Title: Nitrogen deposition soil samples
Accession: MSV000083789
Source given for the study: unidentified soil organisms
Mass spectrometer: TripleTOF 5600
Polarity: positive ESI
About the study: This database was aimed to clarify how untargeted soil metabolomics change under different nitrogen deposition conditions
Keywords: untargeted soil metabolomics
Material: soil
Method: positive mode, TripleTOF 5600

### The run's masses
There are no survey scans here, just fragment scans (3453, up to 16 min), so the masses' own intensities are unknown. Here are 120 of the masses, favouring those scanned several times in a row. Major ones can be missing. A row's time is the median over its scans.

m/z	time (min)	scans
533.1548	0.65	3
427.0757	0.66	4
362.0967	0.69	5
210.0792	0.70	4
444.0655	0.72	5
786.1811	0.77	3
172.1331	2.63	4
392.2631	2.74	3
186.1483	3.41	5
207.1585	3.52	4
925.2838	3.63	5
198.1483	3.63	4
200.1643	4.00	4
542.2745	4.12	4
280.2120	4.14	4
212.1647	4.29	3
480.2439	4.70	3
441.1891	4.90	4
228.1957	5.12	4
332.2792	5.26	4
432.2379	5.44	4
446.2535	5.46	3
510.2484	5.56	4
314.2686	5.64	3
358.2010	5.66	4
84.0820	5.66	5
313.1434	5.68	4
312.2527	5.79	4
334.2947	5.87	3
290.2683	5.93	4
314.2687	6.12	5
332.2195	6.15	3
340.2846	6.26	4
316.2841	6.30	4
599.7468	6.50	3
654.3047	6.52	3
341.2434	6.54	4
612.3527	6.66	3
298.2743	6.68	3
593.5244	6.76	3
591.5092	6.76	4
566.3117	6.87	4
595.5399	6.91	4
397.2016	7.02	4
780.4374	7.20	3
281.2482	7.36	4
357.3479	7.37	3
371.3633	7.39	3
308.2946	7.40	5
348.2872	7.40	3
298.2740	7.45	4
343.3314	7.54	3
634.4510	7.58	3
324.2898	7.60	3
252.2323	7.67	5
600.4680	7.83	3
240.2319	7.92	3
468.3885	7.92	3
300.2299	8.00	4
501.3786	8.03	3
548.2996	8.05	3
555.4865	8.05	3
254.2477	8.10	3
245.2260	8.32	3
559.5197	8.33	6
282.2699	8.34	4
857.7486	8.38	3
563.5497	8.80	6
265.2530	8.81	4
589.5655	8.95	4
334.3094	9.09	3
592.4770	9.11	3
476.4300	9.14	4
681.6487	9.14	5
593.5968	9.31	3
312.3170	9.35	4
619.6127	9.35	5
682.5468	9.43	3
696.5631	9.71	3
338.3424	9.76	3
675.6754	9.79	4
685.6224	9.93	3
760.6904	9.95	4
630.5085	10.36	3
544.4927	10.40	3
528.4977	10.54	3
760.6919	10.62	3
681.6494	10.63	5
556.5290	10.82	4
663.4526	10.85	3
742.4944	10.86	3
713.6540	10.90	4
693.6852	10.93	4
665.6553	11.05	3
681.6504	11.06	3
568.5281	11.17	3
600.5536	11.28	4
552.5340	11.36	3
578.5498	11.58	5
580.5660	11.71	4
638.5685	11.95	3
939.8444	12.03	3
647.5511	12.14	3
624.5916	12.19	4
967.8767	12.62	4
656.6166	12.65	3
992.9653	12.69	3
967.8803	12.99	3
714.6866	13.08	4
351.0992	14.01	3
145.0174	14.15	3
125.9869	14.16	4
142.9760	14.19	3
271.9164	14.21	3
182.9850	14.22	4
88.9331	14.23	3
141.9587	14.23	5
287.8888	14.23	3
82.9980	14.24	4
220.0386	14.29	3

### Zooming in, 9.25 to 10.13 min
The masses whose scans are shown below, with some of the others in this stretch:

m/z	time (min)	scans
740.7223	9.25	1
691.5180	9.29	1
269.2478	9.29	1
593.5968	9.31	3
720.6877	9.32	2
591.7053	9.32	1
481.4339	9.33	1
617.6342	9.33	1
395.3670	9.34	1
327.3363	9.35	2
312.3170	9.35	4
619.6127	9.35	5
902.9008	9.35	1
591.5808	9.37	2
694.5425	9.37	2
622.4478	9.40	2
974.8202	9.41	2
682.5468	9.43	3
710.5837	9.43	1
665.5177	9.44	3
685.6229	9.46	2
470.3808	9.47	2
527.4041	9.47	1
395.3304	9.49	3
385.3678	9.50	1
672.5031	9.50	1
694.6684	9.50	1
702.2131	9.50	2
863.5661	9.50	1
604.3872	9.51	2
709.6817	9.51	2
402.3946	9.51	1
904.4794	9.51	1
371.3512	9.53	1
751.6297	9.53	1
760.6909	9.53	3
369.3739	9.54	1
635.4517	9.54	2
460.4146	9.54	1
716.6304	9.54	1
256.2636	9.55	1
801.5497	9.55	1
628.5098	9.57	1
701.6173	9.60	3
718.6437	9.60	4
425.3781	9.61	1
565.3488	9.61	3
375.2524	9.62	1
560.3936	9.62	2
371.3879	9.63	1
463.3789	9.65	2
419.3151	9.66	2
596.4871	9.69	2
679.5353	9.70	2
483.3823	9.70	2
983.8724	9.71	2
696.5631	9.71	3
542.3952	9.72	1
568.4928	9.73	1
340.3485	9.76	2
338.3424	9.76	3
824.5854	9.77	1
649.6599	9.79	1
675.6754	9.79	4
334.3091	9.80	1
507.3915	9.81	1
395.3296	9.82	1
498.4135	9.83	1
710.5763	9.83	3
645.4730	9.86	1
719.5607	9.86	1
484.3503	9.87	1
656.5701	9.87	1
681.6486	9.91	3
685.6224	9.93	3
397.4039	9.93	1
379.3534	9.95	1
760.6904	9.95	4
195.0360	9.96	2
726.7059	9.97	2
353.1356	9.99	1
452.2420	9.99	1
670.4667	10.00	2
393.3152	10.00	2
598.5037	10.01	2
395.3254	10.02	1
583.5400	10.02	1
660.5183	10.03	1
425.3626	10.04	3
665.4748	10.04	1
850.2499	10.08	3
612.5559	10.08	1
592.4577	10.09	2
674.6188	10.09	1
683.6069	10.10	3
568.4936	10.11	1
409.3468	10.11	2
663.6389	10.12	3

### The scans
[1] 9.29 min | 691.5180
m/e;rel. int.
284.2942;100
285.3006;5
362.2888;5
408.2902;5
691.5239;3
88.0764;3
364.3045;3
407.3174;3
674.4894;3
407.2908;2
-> Formula candidates: C39H71N4O4S+ 0.09.

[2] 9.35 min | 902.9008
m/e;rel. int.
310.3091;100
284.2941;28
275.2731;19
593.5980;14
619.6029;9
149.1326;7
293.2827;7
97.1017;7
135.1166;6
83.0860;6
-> Fragments with one fitting formula: 149.1326 C11H17+, 135.1166 C10H15+, 97.1017 C7H13+, 83.0860 C6H11+.

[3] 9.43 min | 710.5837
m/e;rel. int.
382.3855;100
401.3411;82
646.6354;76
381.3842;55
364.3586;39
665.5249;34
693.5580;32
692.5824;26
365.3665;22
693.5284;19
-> Losses from the precursor: NH3 to 693.5580, C2H7N to 665.5249.

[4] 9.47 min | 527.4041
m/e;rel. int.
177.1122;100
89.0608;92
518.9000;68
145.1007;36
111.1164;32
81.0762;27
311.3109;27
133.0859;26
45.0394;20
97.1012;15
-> Fragments with one fitting formula: 145.1007 C11H13+, 111.1164 C8H15+, 97.1012 C7H13+.

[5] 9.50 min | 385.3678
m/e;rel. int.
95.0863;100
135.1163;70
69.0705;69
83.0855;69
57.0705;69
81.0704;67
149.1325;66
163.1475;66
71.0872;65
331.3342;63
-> C24H49O3+; most likely C24H48O3 as [M+H]+. No structure assigned. Estimated probability 0.91. Class: Fatty Acyls. This scan alone may not settle the call.
Peak formulas, by exact mass: 57.0705 = C4H9+; 69.0705 = C5H9+; 81.0704 = C6H9+; 83.0855 = C6H11+; 95.0863 = C7H11+; 135.1163 = C10H15+; 149.1325 = C11H17+; 163.1475 = C12H19+; 331.3342 = C24H43+

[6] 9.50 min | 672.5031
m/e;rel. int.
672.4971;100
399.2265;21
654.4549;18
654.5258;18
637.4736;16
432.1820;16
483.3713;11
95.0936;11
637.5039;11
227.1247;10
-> No annotation.

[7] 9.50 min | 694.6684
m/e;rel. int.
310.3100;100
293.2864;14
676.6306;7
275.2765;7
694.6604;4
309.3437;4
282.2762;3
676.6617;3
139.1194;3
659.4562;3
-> Formula candidates: C44H88NO4+ 0.90. The first would be C44H87NO4 as [M+H]+.

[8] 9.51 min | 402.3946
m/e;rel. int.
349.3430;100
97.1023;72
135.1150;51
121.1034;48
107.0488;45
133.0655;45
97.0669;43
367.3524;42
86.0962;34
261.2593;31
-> Comes out with scan 5, and together they fit one molecule, C24H48O3, as [M+H]+ there and [M+NH4]+ here. So this ion is probably C24H52NO3+.

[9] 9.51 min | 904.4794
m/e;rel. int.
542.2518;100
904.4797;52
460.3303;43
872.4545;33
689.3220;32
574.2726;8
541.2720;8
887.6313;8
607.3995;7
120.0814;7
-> Losses from the precursor: CH4O to 872.4545. Fragments with one fitting formula: 120.0814 C8H10N+.

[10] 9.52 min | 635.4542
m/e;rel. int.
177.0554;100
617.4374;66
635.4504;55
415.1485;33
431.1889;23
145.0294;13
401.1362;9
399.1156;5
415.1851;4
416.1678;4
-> [M+H]+ of C37H62O8; a weak lead is COc1cc(C=CC(=O)OCCCCCCCCCCCCCCCCCCCCCCCC(=O)OCC(O)CO)ccc1O or something close to it. This scan alone may not settle the call. Estimated probability 0.50.
Peak formulas, by exact mass: 177.0554 = C10H9O3+; 617.4374 = C37H61O7+; 635.4504 = C37H63O8+ precursor
Chance of each structure for C37H62O8 [M+H]+: COc1cc(C=CC(=O)OCCCCCCCCCCCCCCCCCCCCCCCC(=O)OCC(O)CO)ccc1O, p=32%; COc1cc(C=CC(=O)OCC(O)COC(=O)CCCCCCCCCCCCCCCCCCCCCCCO)ccc1O (in silico), p=4%; none of these, p=64%

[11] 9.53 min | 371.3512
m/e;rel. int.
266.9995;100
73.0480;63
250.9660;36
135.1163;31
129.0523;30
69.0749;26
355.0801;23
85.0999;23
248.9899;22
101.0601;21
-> Fragments with one fitting formula: 135.1163 C10H15+, 101.0601 C5H9O2+.

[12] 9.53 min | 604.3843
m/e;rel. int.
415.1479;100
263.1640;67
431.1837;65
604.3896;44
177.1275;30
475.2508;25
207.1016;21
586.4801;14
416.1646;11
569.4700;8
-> Best ion formula, uncertain: C34H54NO8+. Much of the strong signal is not assigned to this ion.

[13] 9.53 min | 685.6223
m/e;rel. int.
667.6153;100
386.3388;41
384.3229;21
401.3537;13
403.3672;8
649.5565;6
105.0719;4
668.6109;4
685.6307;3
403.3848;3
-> C44H81N2O3+; most likely C44H80N2O3 as [M+H]+. No structure assigned. Estimated probability 0.87. Class: Fatty Acyls.
Peak formulas, by exact mass: 386.3388 = C26H44NO+; 401.3537 = C26H45N2O+; 403.3672 = C26H47N2O+; 667.6153 = C44H79N2O2+; 685.6307 = C44H81N2O3+ precursor
Chance of each structure for C44H80N2O3 [M+H]+: CCCCCCCCCCCCCCCCCC(=O)NCc1cccc(CNC(=O)CCCCCCCCCCC(O)CCCCCC)c1, p=23%; CCCCCCCCCCCCCCCCCC(=O)NCc1cccc(CNC(=O)CCCCCCCCCCCCCCCCCO)c1 (in silico), p=3%; none of these, p=74%

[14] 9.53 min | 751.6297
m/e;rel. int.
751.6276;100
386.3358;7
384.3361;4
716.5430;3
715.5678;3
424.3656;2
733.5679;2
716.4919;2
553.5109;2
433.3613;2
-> Best ion formula, uncertain: C46H84N2NaO4+. Another ion of the same compound would help confirm this.

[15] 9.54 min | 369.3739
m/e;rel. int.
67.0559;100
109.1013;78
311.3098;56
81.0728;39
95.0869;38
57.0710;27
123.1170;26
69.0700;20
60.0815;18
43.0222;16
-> Composition C24H49O2+; not identified further. This scan alone may not settle the call. Much of the strong signal is not assigned to this ion.

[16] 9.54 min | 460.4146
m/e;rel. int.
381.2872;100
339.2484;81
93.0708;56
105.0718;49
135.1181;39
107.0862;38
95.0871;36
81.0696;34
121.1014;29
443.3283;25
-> Best ion formula, uncertain: C30H54NO2+.

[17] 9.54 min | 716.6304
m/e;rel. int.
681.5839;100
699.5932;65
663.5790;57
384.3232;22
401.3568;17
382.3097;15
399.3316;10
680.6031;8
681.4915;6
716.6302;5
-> Formula candidates: C42H87NO5P+ 0.13.

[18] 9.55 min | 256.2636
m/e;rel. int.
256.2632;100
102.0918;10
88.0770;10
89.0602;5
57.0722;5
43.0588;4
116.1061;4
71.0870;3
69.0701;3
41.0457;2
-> Best ion formula, uncertain: C16H34NO+. This scan alone may not settle the call.

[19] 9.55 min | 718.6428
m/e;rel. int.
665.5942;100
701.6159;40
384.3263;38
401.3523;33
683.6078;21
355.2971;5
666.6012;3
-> C44H84N3O4+; most likely C44H80N2O4 as [M+NH4]+. No structure assigned. Estimated probability 0.72.
Peak formulas, by exact mass: 384.3263 = C26H42NO+; 401.3523 = C26H45N2O+; 665.5942 = C44H77N2O2+; 683.6078 = C44H79N2O3+; 701.6159 = C44H81N2O4+

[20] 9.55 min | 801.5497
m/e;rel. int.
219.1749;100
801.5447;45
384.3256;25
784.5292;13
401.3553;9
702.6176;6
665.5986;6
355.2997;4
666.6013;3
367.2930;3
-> [M+NH4]+ of C48H69N3O6; a weak lead is Irganox 3114, CC(C)(C)c1cc(Cn2c(=O)n(Cc3cc(C(C)(C)C)c(O)c(C(C)(C)C)c3)c(=O)n(Cc3cc(C(C)(C)C)c(O)c(C(C)(C)C)c3)c2=O)cc(C(C)(C)C)c1O or something close to it. Estimated probability 0.68.
Peak formulas, by exact mass: 219.1749 = C15H23O+; 355.2997 = C25H39O+; 384.3256 = C26H42NO+; 784.5292 = C48H70N3O6+; 801.5447 = C48H73N4O6+ precursor
Chance of each structure for C48H69N3O6 [M+NH4]+: Irganox 3114, CC(C)(C)c1cc(Cn2c(=O)n(Cc3cc(C(C)(C)C)c(O)c(C(C)(C)C)c3)c(=O)n(Cc3cc(C(C)(C)C)c(O)c(C(C)(C)C)c3)c2=O)cc(C(C)(C)C)c1O, p=41%; none of these, p=59%

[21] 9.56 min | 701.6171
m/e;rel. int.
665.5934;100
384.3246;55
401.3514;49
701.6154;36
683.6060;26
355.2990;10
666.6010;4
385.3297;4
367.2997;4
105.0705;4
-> [M+H]+ of C44H80N2O4; a weak lead is CCCCCCC(O)CCCCCCCCCCC(=O)NCc1cccc(CNC(=O)CCCCCCCCCCC(O)CCCCCC)c1 or something close to it. Estimated probability 0.55. Class: Fatty Acyls.
Peak formulas, by exact mass: 355.2990 = C25H39O+; 384.3246 = C26H42NO+; 401.3514 = C26H45N2O+; 665.5934 = C44H77N2O2+; 683.6060 = C44H79N2O3+; 701.6154 = C44H81N2O4+ precursor

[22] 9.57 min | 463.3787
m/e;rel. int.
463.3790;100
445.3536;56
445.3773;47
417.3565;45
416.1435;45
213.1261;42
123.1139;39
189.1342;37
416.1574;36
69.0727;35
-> Best ion formula, uncertain: C29H51O4+. This scan alone may not settle the call. Much of the strong signal is not assigned to this ion.

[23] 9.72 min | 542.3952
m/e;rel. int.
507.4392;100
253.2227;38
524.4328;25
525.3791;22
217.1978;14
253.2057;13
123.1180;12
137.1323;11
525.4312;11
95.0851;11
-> Fragments with one fitting formula: 137.1323 C10H17+, 95.0851 C7H11+.

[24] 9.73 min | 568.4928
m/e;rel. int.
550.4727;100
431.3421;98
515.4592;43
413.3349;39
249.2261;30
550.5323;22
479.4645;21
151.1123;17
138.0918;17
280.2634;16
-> Best ion formula, uncertain: C34H66NO5+.

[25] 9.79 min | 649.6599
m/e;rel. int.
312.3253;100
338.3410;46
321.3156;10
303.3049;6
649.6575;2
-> Best ion formula, uncertain: C42H85N2O2+. Estimated probability 0.62.
Peak formulas, by exact mass: 303.3049 = C22H39+; 312.3253 = C20H42NO+; 321.3156 = C22H41O+; 338.3410 = C22H44NO+; 649.6575 = C42H85N2O2+ precursor

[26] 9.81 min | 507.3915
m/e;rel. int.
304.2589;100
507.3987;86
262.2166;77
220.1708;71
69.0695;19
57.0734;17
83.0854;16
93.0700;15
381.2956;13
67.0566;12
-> Fragments with one fitting formula: 93.0700 C7H9+, 83.0854 C6H11+, 69.0695 C5H9+.

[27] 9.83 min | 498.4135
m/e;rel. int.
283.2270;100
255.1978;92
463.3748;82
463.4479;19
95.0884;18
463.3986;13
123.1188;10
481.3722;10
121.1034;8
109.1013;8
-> Composition C29H56NO5+; not identified further. Estimated probability 0.98. Class: Glycerolipids.
Peak formulas, by exact mass: 109.1013 = C8H13+; 255.1978 = C18H25N+•; 283.2270 = C17H31O3+; 463.3748 = C29H51O4+; 463.3986 = C29H53NO3+•

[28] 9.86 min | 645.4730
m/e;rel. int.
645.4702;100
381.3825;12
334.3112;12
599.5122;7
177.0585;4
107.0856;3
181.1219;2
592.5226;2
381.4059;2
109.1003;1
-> Best ion formula, uncertain: C37H66NaO7+. Another ion of the same compound would help confirm this.

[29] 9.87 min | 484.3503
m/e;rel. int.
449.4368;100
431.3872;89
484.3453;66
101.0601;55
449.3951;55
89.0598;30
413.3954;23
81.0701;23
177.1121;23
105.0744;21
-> Fragments with one fitting formula: 101.0601 C5H9O2+, 89.0598 C4H9O2+, 81.0701 C6H9+. Often a marker: 89.0598 (polyethylene glycol unit); isomers are possible.

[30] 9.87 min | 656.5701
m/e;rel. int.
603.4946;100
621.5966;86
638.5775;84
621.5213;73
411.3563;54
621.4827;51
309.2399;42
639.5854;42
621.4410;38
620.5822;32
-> No annotation.

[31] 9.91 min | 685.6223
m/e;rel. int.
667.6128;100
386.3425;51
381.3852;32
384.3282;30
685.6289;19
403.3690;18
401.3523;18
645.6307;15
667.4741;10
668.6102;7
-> C44H81N2O3+; most likely C44H80N2O3 as [M+H]+. No structure assigned. Estimated probability 0.85. Class: Fatty Acyls.
Peak formulas, by exact mass: 381.3852 = C24H49N2O+; 384.3282 = C26H42NO+; 386.3425 = C26H44NO+; 401.3523 = C26H45N2O+; 403.3690 = C26H47N2O+; 667.6128 = C44H79N2O2+; 685.6289 = C44H81N2O3+ precursor
Chance of each structure for C44H80N2O3 [M+H]+: CCCCCCCCCCCCCCCCCC(=O)NCc1cccc(CNC(=O)CCCCCCCCCCC(O)CCCCCC)c1, p=22%; CCCCCCCCCCCCCCCCCC(=O)NCc1cccc(CNC(=O)CCCCCCCCCCCCCCCCCO)c1 (in silico), p=3%; none of these, p=75%

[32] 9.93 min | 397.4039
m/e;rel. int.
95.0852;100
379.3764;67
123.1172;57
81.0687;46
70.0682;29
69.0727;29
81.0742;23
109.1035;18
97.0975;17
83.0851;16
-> C26H53O2+; most likely C26H52O2 as [M+H]+. No structure assigned.

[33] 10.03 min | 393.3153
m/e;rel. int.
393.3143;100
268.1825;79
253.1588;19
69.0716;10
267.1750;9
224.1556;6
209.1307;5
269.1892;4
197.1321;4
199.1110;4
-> Composition C28H41O+; not identified further. Estimated probability 0.95.
Peak formulas, by exact mass: 197.1321 = C15H17+; 199.1110 = C14H15O+; 253.1588 = C18H21O+; 267.1750 = C19H23O+; 268.1825 = C19H24O+•; 269.1892 = C19H25O+; 393.3143 = C28H41O+ precursor

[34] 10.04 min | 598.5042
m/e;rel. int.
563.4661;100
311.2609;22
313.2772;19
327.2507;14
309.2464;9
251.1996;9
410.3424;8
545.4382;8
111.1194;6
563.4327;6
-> Composition C35H68NO6+; not identified further. Estimated probability 0.98.
Peak formulas, by exact mass: 251.1996 = C16H27O2+; 311.2609 = C22H33N+•; 313.2772 = C22H35N+•; 327.2507 = C19H35O4+; 563.4661 = C35H63O5+

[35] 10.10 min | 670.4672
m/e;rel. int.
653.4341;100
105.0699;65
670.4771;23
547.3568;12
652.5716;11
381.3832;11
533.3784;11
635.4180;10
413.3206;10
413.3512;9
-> Best ion formula, uncertain: C40H64NO7+. This scan alone may not settle the call.

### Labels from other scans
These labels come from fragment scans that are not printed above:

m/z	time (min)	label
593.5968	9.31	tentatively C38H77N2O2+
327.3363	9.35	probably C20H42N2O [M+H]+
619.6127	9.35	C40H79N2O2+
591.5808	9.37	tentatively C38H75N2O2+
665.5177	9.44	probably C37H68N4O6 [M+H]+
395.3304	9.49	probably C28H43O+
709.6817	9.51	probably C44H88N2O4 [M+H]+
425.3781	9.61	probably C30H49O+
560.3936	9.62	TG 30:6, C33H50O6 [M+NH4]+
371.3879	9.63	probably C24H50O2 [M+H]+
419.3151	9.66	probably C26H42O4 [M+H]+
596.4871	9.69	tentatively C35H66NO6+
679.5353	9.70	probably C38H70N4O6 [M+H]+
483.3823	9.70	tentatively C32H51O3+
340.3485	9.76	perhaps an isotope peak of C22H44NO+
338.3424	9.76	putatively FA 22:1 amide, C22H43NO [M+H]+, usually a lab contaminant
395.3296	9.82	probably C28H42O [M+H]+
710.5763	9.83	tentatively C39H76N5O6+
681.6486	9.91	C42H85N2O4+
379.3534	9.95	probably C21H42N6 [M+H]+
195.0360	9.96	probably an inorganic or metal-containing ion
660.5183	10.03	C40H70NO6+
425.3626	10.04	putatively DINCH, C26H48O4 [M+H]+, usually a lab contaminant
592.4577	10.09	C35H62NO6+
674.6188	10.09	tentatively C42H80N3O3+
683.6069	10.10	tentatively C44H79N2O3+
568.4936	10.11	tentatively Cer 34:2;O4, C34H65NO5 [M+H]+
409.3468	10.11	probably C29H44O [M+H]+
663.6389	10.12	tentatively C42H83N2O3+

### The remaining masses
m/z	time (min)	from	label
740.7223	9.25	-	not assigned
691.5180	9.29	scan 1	not assigned
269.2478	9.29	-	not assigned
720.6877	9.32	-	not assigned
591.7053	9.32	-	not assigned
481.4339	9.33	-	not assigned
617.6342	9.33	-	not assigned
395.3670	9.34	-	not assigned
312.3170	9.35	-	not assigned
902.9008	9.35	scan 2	not assigned
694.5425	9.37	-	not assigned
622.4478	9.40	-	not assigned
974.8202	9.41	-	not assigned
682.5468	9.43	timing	probably [M+NH4]+ of the molecule that gives 665.5177 (C37H68N4O6)
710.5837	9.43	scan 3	not assigned
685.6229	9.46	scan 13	probably C44H80N2O3 [M+H]+
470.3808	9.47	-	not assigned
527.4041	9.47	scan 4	not assigned
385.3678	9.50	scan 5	probably C24H48O3 [M+H]+
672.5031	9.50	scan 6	not assigned
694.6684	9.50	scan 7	not assigned
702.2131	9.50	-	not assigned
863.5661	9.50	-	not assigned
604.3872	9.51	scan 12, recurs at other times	tentatively C34H54NO8+ (the spectrum may be mixed) (perhaps background, or a peak's tail)
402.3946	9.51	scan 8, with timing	probably [M+NH4]+ of the molecule that gives 385.3678 (C24H48O3)
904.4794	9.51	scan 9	not assigned
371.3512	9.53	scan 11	not assigned
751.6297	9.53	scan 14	tentatively C46H84N2NaO4+
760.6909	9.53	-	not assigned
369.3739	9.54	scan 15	probably C24H49O2+ (the spectrum may be mixed)
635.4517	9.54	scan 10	tentatively COc1cc(C=CC(=O)OCCCCCCCCCCCCCCCCCCCCCCCC(=O)OCC(O)CO)ccc1O or an isomer, C37H62O8 [M+H]+
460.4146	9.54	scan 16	tentatively C30H54NO2+
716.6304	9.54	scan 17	not assigned
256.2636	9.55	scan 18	tentatively C16H34NO+
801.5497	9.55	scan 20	tentatively Irganox 3114 or an isomer, C48H69N3O6 [M+NH4]+, usually a lab contaminant
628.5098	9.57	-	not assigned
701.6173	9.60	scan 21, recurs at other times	tentatively CCCCCCC(O)CCCCCCCCCCC(=O)NCc1cccc(CNC(=O)CCCCCCCCCCC(O)CCCCCC)c1 or an isomer, C44H80N2O4 [M+H]+, usually a lab contaminant (perhaps background, or a peak's tail)
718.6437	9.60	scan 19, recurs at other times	probably C44H80N2O4 [M+NH4]+ (perhaps background, or a peak's tail)
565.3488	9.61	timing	probably [M+Na]+ of the molecule that gives 560.3936 (TG 30:6)
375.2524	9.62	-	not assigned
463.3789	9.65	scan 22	tentatively C29H51O4+ (the spectrum may be mixed)
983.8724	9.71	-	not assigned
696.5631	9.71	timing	probably [M+NH4]+ of the molecule that gives 679.5353 (C38H70N4O6)
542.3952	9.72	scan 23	not assigned
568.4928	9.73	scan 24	tentatively C34H66NO5+
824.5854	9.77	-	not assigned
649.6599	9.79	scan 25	tentatively C42H85N2O2+
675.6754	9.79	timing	probably [2M+H]+ of the molecule that gives 338.3424 (putatively FA 22:1 amide), usually a lab contaminant
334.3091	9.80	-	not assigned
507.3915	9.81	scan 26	not assigned
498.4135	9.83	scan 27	C29H56NO5+
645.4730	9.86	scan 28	tentatively C37H66NaO7+
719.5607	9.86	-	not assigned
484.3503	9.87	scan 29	not assigned
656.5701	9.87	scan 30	not assigned
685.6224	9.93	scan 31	probably C44H80N2O3 [M+H]+
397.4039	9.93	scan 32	probably C26H52O2 [M+H]+
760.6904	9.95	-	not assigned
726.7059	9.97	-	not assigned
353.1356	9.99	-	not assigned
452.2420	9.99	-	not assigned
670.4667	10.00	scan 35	tentatively C40H64NO7+
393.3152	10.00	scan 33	C28H41O+
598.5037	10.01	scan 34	C35H68NO6+
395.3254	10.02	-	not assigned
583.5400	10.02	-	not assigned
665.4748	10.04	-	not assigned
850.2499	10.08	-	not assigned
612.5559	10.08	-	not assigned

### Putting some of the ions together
- At 9.44 min, 2 masses probably come from one molecule, C37H68N4O6: 665.5177 [M+H]+ and 682.5468 [M+NH4]+.
- At 9.50 min, 2 masses probably come from one molecule, C24H48O3: 385.3678 [M+H]+ and 402.3946 [M+NH4]+.
- At 9.62 min, 2 masses probably come from one molecule, TG 30:6 (C33H50O6): 560.3936 [M+NH4]+ and 565.3488 [M+Na]+.
- At 9.70 min, 2 masses probably come from one molecule, C38H70N4O6: 679.5353 [M+H]+ and 696.5631 [M+NH4]+.
- At 9.76 min, 2 masses probably come from one molecule, putatively FA 22:1 amide (C22H43NO), usually a lab contaminant: 338.3424 [M+H]+ and 675.6754 [2M+H]+.